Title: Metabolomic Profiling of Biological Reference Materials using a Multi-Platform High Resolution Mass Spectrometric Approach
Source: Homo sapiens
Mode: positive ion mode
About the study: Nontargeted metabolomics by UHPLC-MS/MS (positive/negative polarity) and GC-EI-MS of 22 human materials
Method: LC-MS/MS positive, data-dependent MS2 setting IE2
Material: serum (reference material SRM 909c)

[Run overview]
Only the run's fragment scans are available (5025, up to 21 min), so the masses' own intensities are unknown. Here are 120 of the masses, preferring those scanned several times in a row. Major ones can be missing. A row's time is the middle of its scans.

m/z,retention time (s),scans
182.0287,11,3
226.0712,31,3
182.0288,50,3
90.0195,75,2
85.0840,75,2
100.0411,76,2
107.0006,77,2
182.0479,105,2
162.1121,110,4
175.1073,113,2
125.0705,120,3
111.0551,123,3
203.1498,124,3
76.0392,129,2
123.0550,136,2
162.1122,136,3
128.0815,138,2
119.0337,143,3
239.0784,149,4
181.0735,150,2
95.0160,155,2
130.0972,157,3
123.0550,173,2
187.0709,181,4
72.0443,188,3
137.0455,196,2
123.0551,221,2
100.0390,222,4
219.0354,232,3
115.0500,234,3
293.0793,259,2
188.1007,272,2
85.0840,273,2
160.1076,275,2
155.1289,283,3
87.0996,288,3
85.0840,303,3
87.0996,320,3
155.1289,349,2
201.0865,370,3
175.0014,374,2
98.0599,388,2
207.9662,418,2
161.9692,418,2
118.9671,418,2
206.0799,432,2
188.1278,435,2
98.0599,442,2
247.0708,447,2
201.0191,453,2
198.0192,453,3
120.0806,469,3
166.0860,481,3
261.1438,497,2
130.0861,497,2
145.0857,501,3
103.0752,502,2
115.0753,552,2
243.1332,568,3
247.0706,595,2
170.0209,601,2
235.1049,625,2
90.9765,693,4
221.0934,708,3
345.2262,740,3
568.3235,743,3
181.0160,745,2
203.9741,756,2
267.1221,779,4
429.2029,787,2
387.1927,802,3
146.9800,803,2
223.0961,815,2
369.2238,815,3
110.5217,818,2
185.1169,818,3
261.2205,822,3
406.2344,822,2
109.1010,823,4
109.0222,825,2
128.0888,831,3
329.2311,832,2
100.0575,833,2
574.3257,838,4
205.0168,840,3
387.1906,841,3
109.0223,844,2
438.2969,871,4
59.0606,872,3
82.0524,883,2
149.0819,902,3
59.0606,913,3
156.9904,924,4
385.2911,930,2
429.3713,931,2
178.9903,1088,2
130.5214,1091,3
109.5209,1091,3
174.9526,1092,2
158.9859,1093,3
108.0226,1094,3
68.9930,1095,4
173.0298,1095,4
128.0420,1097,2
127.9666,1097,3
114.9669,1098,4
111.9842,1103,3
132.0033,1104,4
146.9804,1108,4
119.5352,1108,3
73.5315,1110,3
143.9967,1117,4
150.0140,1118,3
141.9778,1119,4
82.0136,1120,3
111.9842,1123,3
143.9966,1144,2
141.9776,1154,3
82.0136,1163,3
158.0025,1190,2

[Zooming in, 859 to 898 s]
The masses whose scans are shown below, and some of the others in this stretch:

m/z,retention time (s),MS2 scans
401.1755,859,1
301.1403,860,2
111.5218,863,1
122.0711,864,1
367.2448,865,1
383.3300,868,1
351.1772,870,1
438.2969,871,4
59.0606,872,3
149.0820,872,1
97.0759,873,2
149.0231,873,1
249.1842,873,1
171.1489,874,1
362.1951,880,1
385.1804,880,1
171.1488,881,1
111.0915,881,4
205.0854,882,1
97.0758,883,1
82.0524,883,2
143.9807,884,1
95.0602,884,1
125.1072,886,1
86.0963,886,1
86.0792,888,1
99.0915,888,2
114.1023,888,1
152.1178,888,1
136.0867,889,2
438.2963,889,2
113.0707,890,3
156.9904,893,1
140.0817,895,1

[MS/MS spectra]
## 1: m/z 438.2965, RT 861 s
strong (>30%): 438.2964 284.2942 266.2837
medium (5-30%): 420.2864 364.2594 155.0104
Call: LPE O-16:1, C21H44NO6P, [M+H]+ (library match). Compound class: ether lysophosphatidylethanolamine.
Assigned peaks: 438.2964 = precursor | 420.2864 = C21H43NO5P+ (H2O lost) | 364.2594 = C18H39NO4P+ (C3H6O2 lost) | 284.2942 = C18H38NO+ | 266.2837 = C18H36N+ | 155.0104 = C3H8O5P+

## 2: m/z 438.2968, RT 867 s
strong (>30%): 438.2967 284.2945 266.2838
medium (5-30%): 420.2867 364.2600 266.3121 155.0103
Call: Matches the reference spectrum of LPE O-16:1: C21H44NO6P, ion [M+H]+. Belongs to ether lysophosphatidylethanolamine.
Assigned peaks: 438.2967 = precursor | 420.2867 = C21H43NO5P+ (H2O lost) | 364.2600 = C18H39NO4P+ (C3H6O2 lost) | 284.2945 = C18H38NO+ | 266.2838 = C18H36N+ | 155.0103 = C3H8O5P+

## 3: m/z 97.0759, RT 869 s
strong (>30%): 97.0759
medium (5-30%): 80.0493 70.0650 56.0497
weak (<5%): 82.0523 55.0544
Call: Ion formula C5H9N2+; adduct and structure open.
Assigned peaks: 97.0759 = precursor | 80.0493 = C5H6N+ (NH3 lost) | 70.0650 = C4H8N+ (HCN lost) | 56.0497 = C3H6N+ (C2H3N lost) | 55.0544 = C4H7+ (CH2N2 lost)

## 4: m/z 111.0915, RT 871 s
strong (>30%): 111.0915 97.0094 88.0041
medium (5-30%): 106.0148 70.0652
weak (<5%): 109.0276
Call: Ion formula C6H11N2+; adduct and structure open. A better scan would help confirm this. Some main peaks are unassigned, so the spectrum may be mixed.

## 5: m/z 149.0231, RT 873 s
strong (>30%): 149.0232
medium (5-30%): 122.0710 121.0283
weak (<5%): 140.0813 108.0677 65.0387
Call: Ion formula C8H5O3+; adduct and structure open.
Assigned peaks: 149.0232 = precursor | 121.0283 = C7H5O2+ (CO lost) | 65.0387 = C5H5+ (C3O3 lost)

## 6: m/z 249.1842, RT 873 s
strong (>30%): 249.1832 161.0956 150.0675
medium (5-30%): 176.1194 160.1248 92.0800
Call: Ion formula C16H25O2+; adduct and structure open.
Assigned peaks: 249.1832 = precursor | 176.1194 = C12H16O+• | 161.0956 = C11H13O+ (C5H12O lost) | 160.1248 = C12H16+• | 150.0675 = C9H10O2+•

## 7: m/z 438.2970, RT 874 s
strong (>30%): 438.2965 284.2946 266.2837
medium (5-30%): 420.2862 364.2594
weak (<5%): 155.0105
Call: LPE O-16:1, C21H44NO6P, [M+H]+ (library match). Compound class: ether lysophosphatidylethanolamine.
Assigned peaks: 438.2965 = precursor | 420.2862 = C21H43NO5P+ (H2O lost) | 364.2594 = C18H39NO4P+ (C3H6O2 lost) | 284.2946 = C18H38NO+ | 266.2837 = C18H36N+ | 155.0105 = C3H8O5P+

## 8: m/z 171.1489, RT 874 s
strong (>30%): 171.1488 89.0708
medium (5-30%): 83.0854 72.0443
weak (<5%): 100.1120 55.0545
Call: C9H19N2O+; most likely C9H18N2O as [M+H]+. No structure assigned.
Assigned peaks: 171.1488 = precursor | 100.1120 = C6H14N+ (C3H5NO lost) | 89.0708 = C3H9N2O+ (C6H10 lost) | 83.0854 = C6H11+ (C3H8N2O lost) | 72.0443 = C3H6NO+ (C6H13N lost) | 55.0545 = C4H7+
Structure candidates for C9H18N2O [M+H]+, most likely first: 3-Cyclohexyl-1,1-dimethylurea, CN(C)C(=O)NC1CCCCC1, p=0.28 | something else, p=0.72

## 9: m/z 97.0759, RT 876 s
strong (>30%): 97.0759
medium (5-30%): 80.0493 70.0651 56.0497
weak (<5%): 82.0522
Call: Ion formula C5H9N2+; adduct and structure open.
Assigned peaks: 97.0759 = precursor | 80.0493 = C5H6N+ (NH3 lost) | 70.0651 = C4H8N+ (HCN lost) | 56.0497 = C3H6N+ (C2H3N lost)

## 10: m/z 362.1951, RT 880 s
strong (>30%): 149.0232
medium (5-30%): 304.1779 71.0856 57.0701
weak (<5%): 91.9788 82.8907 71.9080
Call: Tentative composition C20H28NO5+.
Assigned peaks: 149.0232 = C8H5O3+ | 71.0856 = C5H11+ | 57.0701 = C4H9+

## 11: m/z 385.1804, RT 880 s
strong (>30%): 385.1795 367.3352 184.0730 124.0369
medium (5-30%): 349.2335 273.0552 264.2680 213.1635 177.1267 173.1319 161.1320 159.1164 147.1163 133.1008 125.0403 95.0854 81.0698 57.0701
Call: Fragments with one fitting formula: 173.1319 C13H17+, 161.1320 C12H17+, 159.1164 C12H15+, 147.1163 C11H15+, 133.1008 C10H13+, 95.0854 C7H11+, 81.0698 C6H9+, 57.0701 C4H9+.

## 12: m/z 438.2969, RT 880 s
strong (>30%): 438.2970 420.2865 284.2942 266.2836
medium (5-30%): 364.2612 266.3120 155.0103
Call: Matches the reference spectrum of LPE O-16:1: C21H44NO6P, ion [M+H]+. Belongs to ether lysophosphatidylethanolamine.
Assigned peaks: 438.2970 = precursor | 420.2865 = C21H43NO5P+ (H2O lost) | 364.2612 = C18H39NO4P+ (C3H6O2 lost) | 284.2942 = C18H38NO+ | 266.2836 = C18H36N+ | 155.0103 = C3H8O5P+

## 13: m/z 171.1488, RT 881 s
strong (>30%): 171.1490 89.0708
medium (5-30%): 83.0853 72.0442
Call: C9H19N2O+; most likely C9H18N2O as [M+H]+. No structure assigned.
Assigned peaks: 171.1490 = precursor | 89.0708 = C3H9N2O+ (C6H10 lost) | 83.0853 = C6H11+ (C3H8N2O lost) | 72.0442 = C3H6NO+ (C6H13N lost)
Structure candidates for C9H18N2O [M+H]+, most likely first: 3-Cyclohexyl-1,1-dimethylurea, CN(C)C(=O)NC1CCCCC1, p=0.28 | something else, p=0.72

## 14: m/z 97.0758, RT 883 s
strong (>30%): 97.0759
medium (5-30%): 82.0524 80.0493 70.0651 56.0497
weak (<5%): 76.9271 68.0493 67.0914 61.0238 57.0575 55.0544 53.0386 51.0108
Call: Ion formula C5H9N2+; adduct and structure open.
Assigned peaks: 97.0759 = precursor | 80.0493 = C5H6N+ (NH3 lost) | 70.0651 = C4H8N+ (HCN lost) | 68.0493 = C4H6N+ (CH3N lost) | 56.0497 = C3H6N+ (C2H3N lost) | 55.0544 = C4H7+ (CH2N2 lost) | 53.0386 = C4H5+ (CH4N2 lost)

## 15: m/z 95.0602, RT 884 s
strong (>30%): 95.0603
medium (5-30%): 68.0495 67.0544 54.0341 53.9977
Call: Ion formula C5H7N2+; adduct and structure open.
Assigned peaks: 95.0603 = precursor | 68.0495 = C4H6N+ (HCN lost) | 54.0341 = C3H4N+ (C2H3N lost)

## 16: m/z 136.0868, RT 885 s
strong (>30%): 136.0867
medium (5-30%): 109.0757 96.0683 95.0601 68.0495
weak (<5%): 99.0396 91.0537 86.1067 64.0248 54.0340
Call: Ion formula C7H10N3+; adduct and structure open.
Assigned peaks: 136.0867 = precursor | 109.0757 = C6H9N2+ (HCN lost) | 95.0601 = C5H7N2+ (C2H3N lost) | 68.0495 = C4H6N+ (C3H4N2 lost) | 54.0340 = C3H4N+ (C4H6N2 lost)

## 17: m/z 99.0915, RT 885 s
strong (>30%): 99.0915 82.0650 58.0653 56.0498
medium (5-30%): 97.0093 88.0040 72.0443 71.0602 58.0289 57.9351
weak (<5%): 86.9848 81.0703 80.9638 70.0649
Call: Ion formula C5H11N2+; adduct and structure open.
Assigned peaks: 99.0915 = precursor | 82.0650 = C5H8N+ (NH3 lost) | 71.0602 = C3H7N2+ (C2H4 lost) | 70.0649 = C4H8N+ (CH3N lost) | 58.0653 = C3H8N+ (C2H3N lost) | 56.0498 = C3H6N+ (C2H5N lost)

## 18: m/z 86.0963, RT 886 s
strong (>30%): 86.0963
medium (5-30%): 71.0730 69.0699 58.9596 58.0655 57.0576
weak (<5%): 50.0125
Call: Ion formula C5H12N+; adduct and structure open.
Assigned peaks: 86.0963 = precursor | 69.0699 = C5H9+ (NH3 lost) | 58.0655 = C3H8N+ (C2H4 lost)

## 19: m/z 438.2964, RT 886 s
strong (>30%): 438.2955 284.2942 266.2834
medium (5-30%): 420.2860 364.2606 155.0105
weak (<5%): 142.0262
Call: Lipid LPE O-16:1 (C21H44NO6P, [M+H]+), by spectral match. Belongs to ether lysophosphatidylethanolamine.
Assigned peaks: 438.2955 = precursor | 420.2860 = C21H43NO5P+ (H2O lost) | 364.2606 = C18H39NO4P+ (C3H6O2 lost) | 284.2942 = C18H38NO+ | 266.2834 = C18H36N+ | 155.0105 = C3H8O5P+ | 142.0262 = C2H9NO4P+

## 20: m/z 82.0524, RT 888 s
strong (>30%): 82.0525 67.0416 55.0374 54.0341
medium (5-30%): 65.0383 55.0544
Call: Fragments with one fitting formula: 54.0341 C3H4N+.

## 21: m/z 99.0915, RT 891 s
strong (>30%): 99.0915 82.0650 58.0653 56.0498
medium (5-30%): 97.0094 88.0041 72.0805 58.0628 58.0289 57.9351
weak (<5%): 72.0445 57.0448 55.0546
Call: Ion formula C5H11N2+; adduct and structure open.
Assigned peaks: 99.0915 = precursor | 82.0650 = C5H8N+ (NH3 lost) | 72.0805 = C4H10N+ (HCN lost) | 58.0653 = C3H8N+ (C2H3N lost) | 57.0448 = C2H5N2+ (C3H6 lost) | 56.0498 = C3H6N+ (C2H5N lost) | 55.0546 = C4H7+ (CH4N2 lost)

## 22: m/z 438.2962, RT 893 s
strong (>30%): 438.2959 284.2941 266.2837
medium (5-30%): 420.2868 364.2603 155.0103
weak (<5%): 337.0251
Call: LPE O-16:1, C21H44NO6P, [M+H]+ (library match). (ether lysophosphatidylethanolamine).
Assigned peaks: 438.2959 = precursor | 420.2868 = C21H43NO5P+ (H2O lost) | 364.2603 = C18H39NO4P+ (C3H6O2 lost) | 284.2941 = C18H38NO+ | 266.2837 = C18H36N+ | 155.0103 = C3H8O5P+

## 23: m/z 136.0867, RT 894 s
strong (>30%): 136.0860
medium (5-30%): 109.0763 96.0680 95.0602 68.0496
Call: Ion formula C7H10N3+; adduct and structure open.
Assigned peaks: 136.0860 = precursor | 109.0763 = C6H9N2+ (HCN lost) | 95.0602 = C5H7N2+ (C2H3N lost) | 68.0496 = C4H6N+ (C3H4N2 lost)

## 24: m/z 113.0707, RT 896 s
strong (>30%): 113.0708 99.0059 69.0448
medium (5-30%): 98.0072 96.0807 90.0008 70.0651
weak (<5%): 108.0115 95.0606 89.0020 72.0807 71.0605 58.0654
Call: C5H9N2O+; most likely C5H8N2O as [M+H]+. No structure assigned.

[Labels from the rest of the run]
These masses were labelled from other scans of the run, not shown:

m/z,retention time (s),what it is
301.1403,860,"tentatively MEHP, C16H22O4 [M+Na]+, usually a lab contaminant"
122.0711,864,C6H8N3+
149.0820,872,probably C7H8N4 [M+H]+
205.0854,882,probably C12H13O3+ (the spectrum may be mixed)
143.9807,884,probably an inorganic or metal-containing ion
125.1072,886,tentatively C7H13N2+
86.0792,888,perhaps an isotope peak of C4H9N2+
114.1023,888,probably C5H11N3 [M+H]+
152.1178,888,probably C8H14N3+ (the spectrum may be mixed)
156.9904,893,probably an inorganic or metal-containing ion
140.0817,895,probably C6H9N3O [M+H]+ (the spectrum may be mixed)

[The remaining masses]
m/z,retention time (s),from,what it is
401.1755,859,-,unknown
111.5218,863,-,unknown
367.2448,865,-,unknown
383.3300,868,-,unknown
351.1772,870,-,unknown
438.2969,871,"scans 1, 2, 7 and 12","putatively LPE O-16:1, C21H44NO6P [M+H]+"
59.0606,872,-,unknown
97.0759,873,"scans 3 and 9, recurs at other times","C5H9N2+ (perhaps background, or a peak's tail)"
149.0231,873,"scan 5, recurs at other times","C8H5O3+ (perhaps background, or a peak's tail)"
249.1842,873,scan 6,C16H25O2+
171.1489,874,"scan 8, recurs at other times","probably C9H18N2O [M+H]+ (perhaps background, or a peak's tail)"
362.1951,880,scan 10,tentatively C20H28NO5+
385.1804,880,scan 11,unknown
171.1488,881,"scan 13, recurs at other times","probably C9H18N2O [M+H]+ (perhaps background, or a peak's tail)"
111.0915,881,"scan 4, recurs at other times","probably C6H11N2+ (the spectrum may be mixed) (perhaps background, or a peak's tail)"
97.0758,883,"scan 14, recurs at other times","C5H9N2+ (perhaps background, or a peak's tail)"
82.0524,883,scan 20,unknown
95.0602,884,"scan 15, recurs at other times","C5H7N2+ (perhaps background, or a peak's tail)"
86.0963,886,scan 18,C5H12N+
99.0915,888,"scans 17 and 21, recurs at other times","C5H11N2+ (perhaps background, or a peak's tail)"
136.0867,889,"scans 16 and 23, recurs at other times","C7H10N3+ (perhaps background, or a peak's tail)"
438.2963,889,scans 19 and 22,"putatively LPE O-16:1, C21H44NO6P [M+H]+"
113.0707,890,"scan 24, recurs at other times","probably C5H8N2O [M+H]+ (perhaps background, or a peak's tail)"